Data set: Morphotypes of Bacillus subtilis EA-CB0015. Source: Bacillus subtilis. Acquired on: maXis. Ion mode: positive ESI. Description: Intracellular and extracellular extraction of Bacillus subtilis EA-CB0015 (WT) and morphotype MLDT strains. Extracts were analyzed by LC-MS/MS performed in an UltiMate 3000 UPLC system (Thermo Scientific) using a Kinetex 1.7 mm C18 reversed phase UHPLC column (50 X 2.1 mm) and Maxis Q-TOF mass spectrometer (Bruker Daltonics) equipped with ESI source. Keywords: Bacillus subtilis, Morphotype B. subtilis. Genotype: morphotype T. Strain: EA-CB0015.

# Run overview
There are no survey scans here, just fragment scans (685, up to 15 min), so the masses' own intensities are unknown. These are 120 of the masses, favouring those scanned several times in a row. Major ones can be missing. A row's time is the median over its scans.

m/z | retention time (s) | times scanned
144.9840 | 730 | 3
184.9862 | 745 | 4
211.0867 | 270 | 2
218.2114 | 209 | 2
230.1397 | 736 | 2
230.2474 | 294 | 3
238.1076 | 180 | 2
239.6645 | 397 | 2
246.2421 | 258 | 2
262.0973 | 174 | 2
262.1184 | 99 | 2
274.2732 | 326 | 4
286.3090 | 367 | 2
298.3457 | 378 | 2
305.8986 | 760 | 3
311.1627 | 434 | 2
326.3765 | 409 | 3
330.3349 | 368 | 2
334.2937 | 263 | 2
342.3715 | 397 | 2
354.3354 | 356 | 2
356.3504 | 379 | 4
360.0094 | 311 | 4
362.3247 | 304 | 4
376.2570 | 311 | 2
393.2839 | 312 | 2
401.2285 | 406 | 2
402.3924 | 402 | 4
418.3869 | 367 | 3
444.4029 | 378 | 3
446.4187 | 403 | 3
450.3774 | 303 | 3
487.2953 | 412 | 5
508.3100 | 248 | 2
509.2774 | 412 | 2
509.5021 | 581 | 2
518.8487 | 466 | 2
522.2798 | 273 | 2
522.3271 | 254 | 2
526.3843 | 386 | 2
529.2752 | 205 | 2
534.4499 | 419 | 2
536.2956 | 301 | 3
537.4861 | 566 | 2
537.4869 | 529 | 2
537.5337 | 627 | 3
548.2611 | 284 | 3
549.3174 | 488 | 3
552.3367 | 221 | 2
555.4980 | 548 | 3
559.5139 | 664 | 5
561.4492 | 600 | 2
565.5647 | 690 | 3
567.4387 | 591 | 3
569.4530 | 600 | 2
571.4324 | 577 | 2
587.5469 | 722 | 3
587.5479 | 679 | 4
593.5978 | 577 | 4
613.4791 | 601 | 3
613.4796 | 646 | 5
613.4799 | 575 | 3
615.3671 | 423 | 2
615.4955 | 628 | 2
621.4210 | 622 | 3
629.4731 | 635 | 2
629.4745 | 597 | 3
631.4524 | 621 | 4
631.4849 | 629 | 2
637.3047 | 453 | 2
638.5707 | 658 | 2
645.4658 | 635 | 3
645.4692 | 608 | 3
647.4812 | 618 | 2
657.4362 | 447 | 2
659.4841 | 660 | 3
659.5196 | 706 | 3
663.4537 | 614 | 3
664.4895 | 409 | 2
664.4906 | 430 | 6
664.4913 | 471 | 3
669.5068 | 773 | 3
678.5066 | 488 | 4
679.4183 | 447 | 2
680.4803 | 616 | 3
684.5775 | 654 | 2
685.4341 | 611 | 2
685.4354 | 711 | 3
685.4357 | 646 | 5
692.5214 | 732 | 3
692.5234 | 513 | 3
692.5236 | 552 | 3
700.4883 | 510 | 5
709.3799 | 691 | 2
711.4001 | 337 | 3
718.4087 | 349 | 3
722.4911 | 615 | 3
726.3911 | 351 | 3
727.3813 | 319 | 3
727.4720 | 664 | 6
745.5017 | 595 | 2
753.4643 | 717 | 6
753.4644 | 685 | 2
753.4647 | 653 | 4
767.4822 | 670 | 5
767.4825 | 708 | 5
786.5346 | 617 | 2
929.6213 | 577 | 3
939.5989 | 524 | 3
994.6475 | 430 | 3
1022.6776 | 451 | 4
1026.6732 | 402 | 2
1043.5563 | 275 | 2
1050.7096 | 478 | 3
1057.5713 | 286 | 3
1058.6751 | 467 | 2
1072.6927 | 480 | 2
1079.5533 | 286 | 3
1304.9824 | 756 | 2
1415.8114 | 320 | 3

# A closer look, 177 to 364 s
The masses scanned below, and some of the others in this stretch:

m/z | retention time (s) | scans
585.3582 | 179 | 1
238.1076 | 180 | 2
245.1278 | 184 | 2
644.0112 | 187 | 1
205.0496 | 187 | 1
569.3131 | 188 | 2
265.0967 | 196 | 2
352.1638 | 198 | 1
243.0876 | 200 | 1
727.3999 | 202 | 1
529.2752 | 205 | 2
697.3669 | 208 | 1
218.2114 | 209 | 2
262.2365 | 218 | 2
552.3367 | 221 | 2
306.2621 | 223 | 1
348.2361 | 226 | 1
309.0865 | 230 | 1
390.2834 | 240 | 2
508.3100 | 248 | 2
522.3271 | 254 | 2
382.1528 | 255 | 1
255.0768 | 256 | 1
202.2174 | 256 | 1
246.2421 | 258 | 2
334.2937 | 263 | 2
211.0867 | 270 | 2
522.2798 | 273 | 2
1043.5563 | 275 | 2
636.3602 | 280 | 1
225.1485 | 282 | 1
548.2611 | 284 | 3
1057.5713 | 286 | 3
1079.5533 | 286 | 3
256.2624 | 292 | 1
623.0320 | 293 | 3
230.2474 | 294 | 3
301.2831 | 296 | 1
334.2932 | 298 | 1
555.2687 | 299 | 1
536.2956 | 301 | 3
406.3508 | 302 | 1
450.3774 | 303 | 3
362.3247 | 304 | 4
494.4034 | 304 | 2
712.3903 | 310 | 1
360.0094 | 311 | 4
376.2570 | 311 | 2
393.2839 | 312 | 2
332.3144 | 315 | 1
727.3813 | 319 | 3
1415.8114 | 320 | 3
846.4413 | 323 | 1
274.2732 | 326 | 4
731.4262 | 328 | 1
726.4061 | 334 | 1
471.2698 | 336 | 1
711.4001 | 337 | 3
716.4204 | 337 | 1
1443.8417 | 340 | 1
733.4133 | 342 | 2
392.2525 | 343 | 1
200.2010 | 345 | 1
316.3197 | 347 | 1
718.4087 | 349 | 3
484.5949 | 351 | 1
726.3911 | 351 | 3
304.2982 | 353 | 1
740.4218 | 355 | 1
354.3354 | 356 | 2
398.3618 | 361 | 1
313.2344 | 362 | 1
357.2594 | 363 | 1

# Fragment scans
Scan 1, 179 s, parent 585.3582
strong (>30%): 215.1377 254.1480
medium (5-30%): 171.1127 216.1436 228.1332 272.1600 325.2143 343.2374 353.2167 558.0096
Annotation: Ion C27H49N6O8+, likely [M+H]+ of C27H48N6O8; structure open.
Peak assignments:
- 171.1127 C8H15N2O2+
- 272.1600 C12H22N3O4+
- 325.2143 C17H29N2O4+

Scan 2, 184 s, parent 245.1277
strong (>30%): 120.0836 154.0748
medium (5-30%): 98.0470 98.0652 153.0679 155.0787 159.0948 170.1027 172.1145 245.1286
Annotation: Ion C14H17N2O2+, likely [M+H]+ of C14H16N2O2; structure open. Some main peaks are unassigned, so the spectrum may be mixed.

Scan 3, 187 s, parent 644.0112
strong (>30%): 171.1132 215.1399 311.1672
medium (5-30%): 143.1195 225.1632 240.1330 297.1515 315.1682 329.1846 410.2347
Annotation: Low-mass fragments fit 143.1195 C7H15N2O+. No formula scored well. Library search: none.

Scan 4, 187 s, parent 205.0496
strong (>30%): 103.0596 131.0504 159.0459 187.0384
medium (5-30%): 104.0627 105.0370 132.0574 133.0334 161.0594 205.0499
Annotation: Ion C11H9O4+, likely [M+H]+ of C11H8O4; structure open.
Peak assignments:
- 131.0504 C9H7O+
- 159.0459 C10H7O2+
- 161.0594 C10H9O2+
- 187.0384 C11H7O3+
- 205.0499 C11H9O4+ precursor

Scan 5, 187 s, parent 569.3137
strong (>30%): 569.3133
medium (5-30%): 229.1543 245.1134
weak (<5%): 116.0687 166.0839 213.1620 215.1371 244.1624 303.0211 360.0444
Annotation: No formula scored well. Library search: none.

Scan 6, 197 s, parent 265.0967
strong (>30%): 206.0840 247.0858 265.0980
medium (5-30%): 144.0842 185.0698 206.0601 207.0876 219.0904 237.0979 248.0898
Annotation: [M+H]+ of C16H12N2O2, probably Perlolyrine, OCc1ccc(-c2nccc3c2[nH]c2ccccc23)o1.
Chance of each structure for C16H12N2O2 [M+H]+:
- 0.72 Perlolyrine, OCc1ccc(-c2nccc3c2[nH]c2ccccc23)o1
- 0.28 something else
Peak assignments:
- 185.0698 C11H9N2O+
- 206.0601 C14H8NO+
- 219.0904 C15H11N2+
- 247.0858 C16H11N2O+
- 265.0980 C16H13N2O2+ precursor

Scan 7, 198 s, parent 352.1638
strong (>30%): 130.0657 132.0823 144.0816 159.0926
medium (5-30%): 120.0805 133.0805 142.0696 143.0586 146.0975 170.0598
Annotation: Trp-Phe, NC(Cc1c[nH]c2ccccc12)C(=O)NC(Cc1ccccc1)C(=O)O or a close isomer (C20H21N3O3, [M+H]+). Likely class: Carboxylic acids and derivatives.
Peak assignments:
- 120.0805 C8H10N+
- 130.0657 C9H8N+
- 132.0823 C9H10N+
- 144.0816 C10H10N+
- 146.0975 C10H12N+
- 159.0926 C10H11N2+
- 170.0598 C11H8NO+

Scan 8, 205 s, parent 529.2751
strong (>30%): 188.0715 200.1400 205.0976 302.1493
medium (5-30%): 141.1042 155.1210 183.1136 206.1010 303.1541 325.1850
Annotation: Ion C26H37N6O6+, likely [M+H]+ of C26H36N6O6; structure open.
Chance of each structure for C26H36N6O6 [M+H]+:
- 0.14 CCC(C)C(NC(=O)C(N)CC(N)=O)C(=O)N1CCCC1C(=O)NC(Cc1c[nH]c2ccccc12)C(=O)O (in silico)
- 0.04 CC(C)CC(NC(=O)C(N)CC(N)=O)C(=O)N1CCCC1C(=O)NC(Cc1c[nH]c2ccccc12)C(=O)O (in silico)
- 0.82 something else
Peak assignments:
- 183.1136 C9H15N2O2+
- 188.0715 C11H10NO2+
- 200.1400 C9H18N3O2+
- 205.0976 C11H13N2O2+

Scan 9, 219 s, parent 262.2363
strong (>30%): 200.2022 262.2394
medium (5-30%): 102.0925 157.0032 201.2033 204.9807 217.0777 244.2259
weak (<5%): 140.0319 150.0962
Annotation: Formula candidates: C14H32NO3+, score 0.70. Assuming C14H32NO3+: fragment formulas: 244.2259 C14H30NO2+, 200.2022 C12H26NO+, 102.0925 C5H12NO+. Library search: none.

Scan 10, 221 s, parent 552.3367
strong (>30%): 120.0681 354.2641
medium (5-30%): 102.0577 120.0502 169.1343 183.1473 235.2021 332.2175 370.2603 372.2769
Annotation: Tentative composition C26H50NO11+. A better scan would help confirm this. Some main peaks are unassigned, so the spectrum may be mixed.

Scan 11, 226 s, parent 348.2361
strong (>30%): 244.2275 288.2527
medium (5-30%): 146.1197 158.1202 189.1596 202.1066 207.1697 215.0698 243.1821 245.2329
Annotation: Formula candidates: C17H34NO6+, score 0.25. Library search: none.

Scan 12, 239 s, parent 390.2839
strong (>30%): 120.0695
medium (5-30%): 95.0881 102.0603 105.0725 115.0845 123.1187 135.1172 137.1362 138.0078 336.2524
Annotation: Composition C20H40NO6+; not identified further. A better scan would help confirm this. Some main peaks are unassigned, so the spectrum may be mixed.

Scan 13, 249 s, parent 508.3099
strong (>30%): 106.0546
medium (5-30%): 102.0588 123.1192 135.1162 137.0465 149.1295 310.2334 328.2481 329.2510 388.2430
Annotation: Tentative composition C24H46NO10+. A better scan would help confirm this. Some main peaks are unassigned, so the spectrum may be mixed.

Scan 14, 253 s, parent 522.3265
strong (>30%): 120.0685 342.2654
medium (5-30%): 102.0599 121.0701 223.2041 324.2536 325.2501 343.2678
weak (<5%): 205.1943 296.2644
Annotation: Tentative composition C25H48NO10+. A better scan would help confirm this. Some main peaks are unassigned, so the spectrum may be mixed.

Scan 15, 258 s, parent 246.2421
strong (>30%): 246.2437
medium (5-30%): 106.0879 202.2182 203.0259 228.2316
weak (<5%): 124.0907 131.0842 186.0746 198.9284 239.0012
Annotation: Ion C14H32NO2+, likely [M+H]+ of C14H31NO2; structure open.

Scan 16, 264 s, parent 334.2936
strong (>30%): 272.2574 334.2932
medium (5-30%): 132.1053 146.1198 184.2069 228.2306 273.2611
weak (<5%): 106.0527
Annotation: [M+H]+ of C18H39NO4; a weak lead is 2-[2-[decyl-[2-(2-hydroxyethoxy)ethyl]amino]ethoxy]ethanol, CCCCCCCCCCN(CCOCCO)CCOCCO or something close to it. A better scan would help confirm this.
Peak assignments:
- 184.2069 C12H26N+
- 272.2574 C16H34NO2+
- 334.2932 C18H40NO4+ precursor

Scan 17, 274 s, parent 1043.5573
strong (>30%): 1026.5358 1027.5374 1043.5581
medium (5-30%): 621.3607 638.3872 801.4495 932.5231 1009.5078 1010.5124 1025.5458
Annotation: [M+H]+ of C48H74N12O14; a weak lead is epichlicin, CCCCCCCCCCCC1CC(=O)NC(CC(N)=O)C(=O)NC(Cc2ccc(O)cc2)C(=O)NC(CC(N)=O)C(=O)NC(CCC(N)=O)C(=O)NC(CO)C(=O)NC(CC(N)=O)C(=O)N2CCCC2C(=O)N1 or something close to it.
Peak assignments:
- 1009.5078 C47H69N12O13+
- 1025.5458 C48H73N12O13+
- 1026.5358 C48H72N11O14+
- 1043.5581 C48H75N12O14+ precursor

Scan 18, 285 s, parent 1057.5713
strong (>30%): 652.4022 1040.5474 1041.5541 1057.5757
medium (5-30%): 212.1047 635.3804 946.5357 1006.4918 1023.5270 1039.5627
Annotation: Ion C49H77N12O14+, likely [M+H]+ of C49H76N12O14; structure open.
Peak assignments:
- 212.1047 C9H14N3O3+
- 1023.5270 C48H71N12O13+
- 1039.5627 C49H75N12O13+
- 1040.5474 C49H74N11O14+
- 1057.5757 C49H77N12O14+ precursor

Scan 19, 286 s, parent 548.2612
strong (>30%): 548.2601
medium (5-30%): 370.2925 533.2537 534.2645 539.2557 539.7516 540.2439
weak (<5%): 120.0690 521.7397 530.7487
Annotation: No formula scored well. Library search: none.

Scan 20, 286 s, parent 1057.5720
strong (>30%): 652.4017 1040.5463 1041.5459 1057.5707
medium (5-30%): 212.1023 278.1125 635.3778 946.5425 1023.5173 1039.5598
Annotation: Ion C49H77N12O14+, likely [M+H]+ of C49H76N12O14; structure open.
Peak assignments:
- 1039.5598 C49H75N12O13+
- 1040.5463 C49H74N11O14+
- 1041.5459 C48H73N12O14+
- 1057.5707 C49H77N12O14+ precursor

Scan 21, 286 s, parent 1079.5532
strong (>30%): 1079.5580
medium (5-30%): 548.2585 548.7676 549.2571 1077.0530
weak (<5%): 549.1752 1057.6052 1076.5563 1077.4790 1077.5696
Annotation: Comes out with scan 18, and the two masses fit one molecule, C49H76N12O14, as [M+H]+ there and [M+Na]+ here. That would make the ion C49H76N12NaO14+.

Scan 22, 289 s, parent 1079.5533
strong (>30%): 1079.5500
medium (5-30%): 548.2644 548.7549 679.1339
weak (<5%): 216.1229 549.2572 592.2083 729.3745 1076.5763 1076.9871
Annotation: Comes out with scan 18, and the two masses fit one molecule, C49H76N12O14, as [M+H]+ there and [M+Na]+ here. The ion is then C49H76N12NaO14+.

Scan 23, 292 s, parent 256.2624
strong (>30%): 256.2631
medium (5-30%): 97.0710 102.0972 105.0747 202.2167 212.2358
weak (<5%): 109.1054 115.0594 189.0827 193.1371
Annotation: Tentative composition C16H34NO+. A better scan would help confirm this.

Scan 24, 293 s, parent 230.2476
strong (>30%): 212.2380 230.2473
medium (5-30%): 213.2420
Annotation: Ion C14H32NO+, likely [M+H]+ of C14H31NO; structure open.
Chance of each structure for C14H31NO [M+H]+:
- 0.26 12-(dimethylamino)dodecan-2-ol, CC(O)CCCCCCCCCCN(C)C
- 0.10 12-(dimethylamino)dodecan-6-ol, CCCCCC(O)CCCCCCN(C)C
- 0.64 something else
Peak assignments:
- 212.2380 C14H30N+
- 230.2473 C14H32NO+ precursor

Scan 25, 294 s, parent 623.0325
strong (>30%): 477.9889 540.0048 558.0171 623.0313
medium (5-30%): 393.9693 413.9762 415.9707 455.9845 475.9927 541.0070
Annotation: Formula candidates: C21H19O22+, score 0.14. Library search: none.

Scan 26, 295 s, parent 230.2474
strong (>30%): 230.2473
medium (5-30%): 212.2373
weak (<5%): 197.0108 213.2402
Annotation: Composition C14H32NO+; not identified further.
Chance of each structure for C14H31NO [M+H]+:
- 0.14 12-(dimethylamino)dodecan-6-ol, CCCCCC(O)CCCCCCN(C)C
- 0.08 12-(dimethylamino)dodecan-2-ol, CC(O)CCCCCCCCCCN(C)C
- 0.78 something else
Peak assignments:
- 212.2373 C14H30N+
- 230.2473 C14H32NO+ precursor

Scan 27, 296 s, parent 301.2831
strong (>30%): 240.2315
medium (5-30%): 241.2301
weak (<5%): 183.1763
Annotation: [M+H]+ of C17H36N2O2; probably lauramidopropyl dimethylamine oxide, CCCCCCCCCCCC(=O)NCCC[N+](C)(C)[O-] or a near isomer.
Peak assignments:
- 183.1763 C12H23O+
- 240.2315 C15H30NO+
- 241.2301 C14H29N2O+

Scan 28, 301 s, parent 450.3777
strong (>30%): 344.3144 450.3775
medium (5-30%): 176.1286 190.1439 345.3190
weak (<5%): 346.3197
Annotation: [M+H]+ of C24H51NO6; a weak lead is CCCCCCCCCCCCN(CCOCCOCCO)CCOCCOCCO or something close to it.
Peak assignments:
- 176.1286 C8H18NO3+
- 190.1439 C9H20NO3+
- 344.3144 C20H42NO3+
- 450.3775 C24H52NO6+ precursor

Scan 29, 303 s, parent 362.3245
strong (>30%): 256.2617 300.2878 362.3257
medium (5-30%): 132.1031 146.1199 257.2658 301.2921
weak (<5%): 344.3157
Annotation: Tentative composition C20H44NO4+. A better scan would help confirm this.

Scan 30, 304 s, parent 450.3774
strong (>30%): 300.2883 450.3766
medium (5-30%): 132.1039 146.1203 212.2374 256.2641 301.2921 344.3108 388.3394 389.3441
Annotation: Ion C24H52NO6+, likely [M+H]+ of C24H51NO6; structure open.
Chance of each structure for C24H51NO6 [M+H]+:
- 0.16 CCCCCCCCCCCCN(CCOCCO)CCOCCOCCOCCO (in silico)
- 0.08 CCCCCCCCCCCCN(CCOCCOCCO)CCOCCOCCO
- 0.76 something else
Peak assignments:
- 212.2374 C14H30N+
- 256.2641 C16H34NO+
- 300.2883 C18H38NO2+
- 450.3766 C24H52NO6+ precursor

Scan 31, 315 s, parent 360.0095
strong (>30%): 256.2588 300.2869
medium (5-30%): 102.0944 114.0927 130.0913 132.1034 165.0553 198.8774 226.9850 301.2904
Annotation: Low-mass fragments fit 132.1034 C6H14NO2+, 114.0927 C6H12NO+. No formula scored well. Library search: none.

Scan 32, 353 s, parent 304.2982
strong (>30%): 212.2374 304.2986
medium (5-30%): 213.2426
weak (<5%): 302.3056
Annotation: Composition C21H38N+; not identified further. Likely class: Benzene and substituted derivatives.
Peak assignments:
- 212.2374 C14H30N+
- 304.2986 C21H38N+ precursor

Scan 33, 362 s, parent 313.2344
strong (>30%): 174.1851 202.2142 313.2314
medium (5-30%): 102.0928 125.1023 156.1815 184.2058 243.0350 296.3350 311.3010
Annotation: Low-mass fragments fit 174.1851 C10H24NO+, 102.0928 C5H12NO+. No formula scored well. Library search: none.

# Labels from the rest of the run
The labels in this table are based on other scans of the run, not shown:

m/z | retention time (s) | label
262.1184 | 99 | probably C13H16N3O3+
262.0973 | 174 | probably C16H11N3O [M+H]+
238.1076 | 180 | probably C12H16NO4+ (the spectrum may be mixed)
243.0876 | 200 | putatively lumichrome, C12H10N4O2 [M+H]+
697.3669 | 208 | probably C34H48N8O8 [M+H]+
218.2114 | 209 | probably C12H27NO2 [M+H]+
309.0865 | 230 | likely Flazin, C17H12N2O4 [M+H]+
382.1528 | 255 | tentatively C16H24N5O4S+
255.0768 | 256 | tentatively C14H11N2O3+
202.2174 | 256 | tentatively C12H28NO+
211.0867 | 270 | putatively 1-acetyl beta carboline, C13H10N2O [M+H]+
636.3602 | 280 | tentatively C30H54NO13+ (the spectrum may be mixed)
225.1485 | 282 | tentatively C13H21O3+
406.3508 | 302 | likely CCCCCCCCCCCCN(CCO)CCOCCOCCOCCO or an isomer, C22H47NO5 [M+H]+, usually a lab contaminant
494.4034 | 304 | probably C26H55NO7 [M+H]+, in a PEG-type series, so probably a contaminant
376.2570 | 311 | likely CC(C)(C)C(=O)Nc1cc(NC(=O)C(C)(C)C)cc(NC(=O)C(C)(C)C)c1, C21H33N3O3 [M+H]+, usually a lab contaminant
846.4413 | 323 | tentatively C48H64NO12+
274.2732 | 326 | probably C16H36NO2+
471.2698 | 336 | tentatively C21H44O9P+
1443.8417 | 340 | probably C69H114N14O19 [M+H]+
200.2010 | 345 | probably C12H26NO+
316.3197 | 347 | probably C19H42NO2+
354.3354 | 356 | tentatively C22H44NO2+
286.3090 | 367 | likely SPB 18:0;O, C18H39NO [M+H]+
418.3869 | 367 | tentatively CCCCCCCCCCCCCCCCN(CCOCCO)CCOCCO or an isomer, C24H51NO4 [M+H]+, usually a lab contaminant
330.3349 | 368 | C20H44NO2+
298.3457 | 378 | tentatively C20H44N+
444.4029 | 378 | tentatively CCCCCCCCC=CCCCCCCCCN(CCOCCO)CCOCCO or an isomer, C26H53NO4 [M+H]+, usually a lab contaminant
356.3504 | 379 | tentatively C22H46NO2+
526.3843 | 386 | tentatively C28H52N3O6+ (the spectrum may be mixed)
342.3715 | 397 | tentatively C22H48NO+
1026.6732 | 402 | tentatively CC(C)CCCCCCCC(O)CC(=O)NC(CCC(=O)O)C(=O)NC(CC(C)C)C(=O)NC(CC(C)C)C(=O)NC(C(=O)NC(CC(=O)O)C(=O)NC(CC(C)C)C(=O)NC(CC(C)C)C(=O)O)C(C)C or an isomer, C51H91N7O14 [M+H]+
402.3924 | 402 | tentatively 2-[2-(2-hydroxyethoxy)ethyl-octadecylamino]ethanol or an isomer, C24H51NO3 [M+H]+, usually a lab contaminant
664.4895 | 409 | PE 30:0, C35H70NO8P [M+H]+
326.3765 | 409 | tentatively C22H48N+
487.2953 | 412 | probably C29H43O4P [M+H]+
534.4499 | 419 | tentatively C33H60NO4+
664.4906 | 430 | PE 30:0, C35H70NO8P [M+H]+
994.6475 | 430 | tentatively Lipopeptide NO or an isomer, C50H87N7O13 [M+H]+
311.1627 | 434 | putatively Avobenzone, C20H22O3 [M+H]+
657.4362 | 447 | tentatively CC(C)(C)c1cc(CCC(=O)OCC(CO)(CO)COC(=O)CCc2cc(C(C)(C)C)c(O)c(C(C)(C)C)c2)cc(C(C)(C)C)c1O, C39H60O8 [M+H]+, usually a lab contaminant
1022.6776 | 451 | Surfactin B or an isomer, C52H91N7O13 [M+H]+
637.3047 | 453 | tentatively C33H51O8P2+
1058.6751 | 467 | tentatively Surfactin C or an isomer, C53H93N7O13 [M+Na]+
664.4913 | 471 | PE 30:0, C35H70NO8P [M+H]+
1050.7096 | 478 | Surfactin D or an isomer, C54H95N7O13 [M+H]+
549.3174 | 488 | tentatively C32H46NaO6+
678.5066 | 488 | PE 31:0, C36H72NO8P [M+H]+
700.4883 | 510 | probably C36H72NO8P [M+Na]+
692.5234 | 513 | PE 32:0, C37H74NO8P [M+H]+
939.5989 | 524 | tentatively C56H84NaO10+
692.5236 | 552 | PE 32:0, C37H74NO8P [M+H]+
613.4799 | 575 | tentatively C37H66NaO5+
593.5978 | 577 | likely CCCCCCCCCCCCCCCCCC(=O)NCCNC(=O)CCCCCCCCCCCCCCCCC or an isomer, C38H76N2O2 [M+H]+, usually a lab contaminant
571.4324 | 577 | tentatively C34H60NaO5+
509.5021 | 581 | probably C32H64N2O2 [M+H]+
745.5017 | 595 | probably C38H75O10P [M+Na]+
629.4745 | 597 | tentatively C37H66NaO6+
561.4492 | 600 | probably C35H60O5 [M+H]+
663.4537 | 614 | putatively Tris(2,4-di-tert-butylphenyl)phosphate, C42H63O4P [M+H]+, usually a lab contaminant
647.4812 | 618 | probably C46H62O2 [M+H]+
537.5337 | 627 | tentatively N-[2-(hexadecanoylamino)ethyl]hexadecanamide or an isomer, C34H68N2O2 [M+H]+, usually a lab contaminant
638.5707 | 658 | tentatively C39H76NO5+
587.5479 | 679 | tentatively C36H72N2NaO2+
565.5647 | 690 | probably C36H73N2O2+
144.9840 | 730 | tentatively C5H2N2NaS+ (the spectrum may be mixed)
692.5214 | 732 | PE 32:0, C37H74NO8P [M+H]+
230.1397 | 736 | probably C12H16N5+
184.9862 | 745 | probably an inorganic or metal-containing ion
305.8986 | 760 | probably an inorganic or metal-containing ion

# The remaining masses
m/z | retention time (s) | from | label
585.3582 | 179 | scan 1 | probably C27H48N6O8 [M+H]+
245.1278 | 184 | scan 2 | probably C14H16N2O2 [M+H]+ (the spectrum may be mixed)
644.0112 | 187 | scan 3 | unassigned
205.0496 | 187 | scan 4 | probably C11H8O4 [M+H]+
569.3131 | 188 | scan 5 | unassigned
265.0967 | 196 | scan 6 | likely Perlolyrine, C16H12N2O2 [M+H]+
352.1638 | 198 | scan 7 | Trp-Phe or an isomer, C20H21N3O3 [M+H]+
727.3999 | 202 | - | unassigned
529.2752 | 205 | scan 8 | probably C26H36N6O6 [M+H]+
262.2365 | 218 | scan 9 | unassigned
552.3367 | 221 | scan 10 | tentatively C26H50NO11+ (the spectrum may be mixed)
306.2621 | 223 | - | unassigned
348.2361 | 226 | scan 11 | unassigned
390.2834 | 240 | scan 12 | probably C20H40NO6+ (the spectrum may be mixed)
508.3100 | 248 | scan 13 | tentatively C24H46NO10+ (the spectrum may be mixed)
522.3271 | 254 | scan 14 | tentatively C25H48NO10+ (the spectrum may be mixed)
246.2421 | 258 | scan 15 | probably C14H31NO2 [M+H]+
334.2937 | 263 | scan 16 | tentatively 2-[2-[decyl-[2-(2-hydroxyethoxy)ethyl]amino]ethoxy]ethanol or an isomer, C18H39NO4 [M+H]+, usually a lab contaminant
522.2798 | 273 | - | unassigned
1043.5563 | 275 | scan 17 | tentatively epichlicin or an isomer, C48H74N12O14 [M+H]+
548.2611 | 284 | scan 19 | unassigned
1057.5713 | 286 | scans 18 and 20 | probably C49H76N12O14 [M+H]+
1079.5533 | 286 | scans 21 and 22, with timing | probably [M+Na]+ of the molecule that gives 1057.5713 (C49H76N12O14)
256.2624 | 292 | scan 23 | tentatively C16H34NO+
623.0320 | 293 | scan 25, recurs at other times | unassigned (perhaps background, or a peak's tail)
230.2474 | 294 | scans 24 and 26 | probably C14H31NO [M+H]+
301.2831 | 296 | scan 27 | likely lauramidopropyl dimethylamine oxide or an isomer, C17H36N2O2 [M+H]+, usually a lab contaminant
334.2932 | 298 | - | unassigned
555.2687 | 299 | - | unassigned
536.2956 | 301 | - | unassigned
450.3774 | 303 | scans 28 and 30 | tentatively CCCCCCCCCCCCN(CCOCCOCCO)CCOCCOCCO or an isomer, C24H51NO6 [M+H]+, usually a lab contaminant
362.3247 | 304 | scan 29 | tentatively C20H44NO4+, in a PEG-type series, so probably a contaminant
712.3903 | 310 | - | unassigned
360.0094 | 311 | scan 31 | unassigned
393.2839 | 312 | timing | probably [M+NH4]+ of the molecule that gives 376.2570 (C21H33N3O3), usually a lab contaminant
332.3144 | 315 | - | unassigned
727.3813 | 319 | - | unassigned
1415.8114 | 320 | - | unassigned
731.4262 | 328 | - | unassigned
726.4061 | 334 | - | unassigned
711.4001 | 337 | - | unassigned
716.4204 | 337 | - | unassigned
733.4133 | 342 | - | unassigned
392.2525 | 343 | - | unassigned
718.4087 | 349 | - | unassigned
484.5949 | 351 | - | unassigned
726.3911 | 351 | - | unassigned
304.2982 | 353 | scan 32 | C21H38N+
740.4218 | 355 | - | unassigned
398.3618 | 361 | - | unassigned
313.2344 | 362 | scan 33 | unassigned
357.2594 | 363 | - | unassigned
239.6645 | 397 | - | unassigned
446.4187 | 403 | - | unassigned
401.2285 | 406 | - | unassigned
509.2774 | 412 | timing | probably [M+Na]+ of the molecule that gives 487.2953 (C29H43O4P)
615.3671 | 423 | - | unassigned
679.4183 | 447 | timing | probably [M+Na]+ of the molecule that gives 657.4362 (C39H60O8), usually a lab contaminant
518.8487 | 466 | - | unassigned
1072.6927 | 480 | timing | probably [M+Na]+ of the molecule that gives 1050.7096 (Surfactin D or an isomer)
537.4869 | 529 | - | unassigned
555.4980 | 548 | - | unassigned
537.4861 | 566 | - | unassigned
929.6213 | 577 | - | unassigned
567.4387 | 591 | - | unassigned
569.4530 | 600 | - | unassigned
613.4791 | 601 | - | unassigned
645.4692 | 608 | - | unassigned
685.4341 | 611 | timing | probably [M+Na]+ of the molecule that gives 663.4537 (putatively Tris(2,4-di-tert-butylphenyl)phosphate), usually a lab contaminant
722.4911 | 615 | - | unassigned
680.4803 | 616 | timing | probably [M+NH4]+ of the molecule that gives 663.4537 (putatively Tris(2,4-di-tert-butylphenyl)phosphate), usually a lab contaminant
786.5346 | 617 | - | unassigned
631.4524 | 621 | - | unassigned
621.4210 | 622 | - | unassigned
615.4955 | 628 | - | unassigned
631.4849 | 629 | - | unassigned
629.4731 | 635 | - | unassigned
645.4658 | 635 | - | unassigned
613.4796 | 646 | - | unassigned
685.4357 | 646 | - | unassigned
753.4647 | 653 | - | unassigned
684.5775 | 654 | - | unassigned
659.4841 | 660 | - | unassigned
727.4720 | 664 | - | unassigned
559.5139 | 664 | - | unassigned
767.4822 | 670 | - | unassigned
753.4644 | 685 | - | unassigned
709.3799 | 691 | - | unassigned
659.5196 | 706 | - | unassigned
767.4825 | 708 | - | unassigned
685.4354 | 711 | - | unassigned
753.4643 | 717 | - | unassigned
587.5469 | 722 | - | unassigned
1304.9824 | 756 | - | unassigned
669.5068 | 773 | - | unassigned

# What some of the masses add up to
- At 286 s, 2 masses probably come from one molecule, C49H76N12O14: 1057.5713 [M+H]+ and 1079.5533 [M+Na]+.
- At 311 s, 2 masses probably come from one molecule, likely CC(C)(C)C(=O)Nc1cc(NC(=O)C(C)(C)C)cc(NC(=O)C(C)(C)C)c1 (C21H33N3O3), usually a lab contaminant: 376.2570 [M+H]+ and 393.2839 [M+NH4]+.
- At 412 s, 2 masses probably come from one molecule, C29H43O4P: 487.2953 [M+H]+ and 509.2774 [M+Na]+.
- At 447 s, 2 masses probably come from one molecule, tentatively CC(C)(C)c1cc(CCC(=O)OCC(CO)(CO)COC(=O)CCc2cc(C(C)(C)C)c(O)c(C(C)(C)C)c2)cc(C(C)(C)C)c1O (C39H60O8), usually a lab contaminant: 657.4362 [M+H]+ and 679.4183 [M+Na]+.
- At 478 s, 2 masses probably come from one molecule, Surfactin D or an isomer (C54H95N7O13): 1050.7096 [M+H]+ and 1072.6927 [M+Na]+.
- At 614 s, 3 masses probably come from one molecule, putatively Tris(2,4-di-tert-butylphenyl)phosphate (C42H63O4P), usually a lab contaminant: 663.4537 [M+H]+, 685.4341 [M+Na]+ and 680.4803 [M+NH4]+.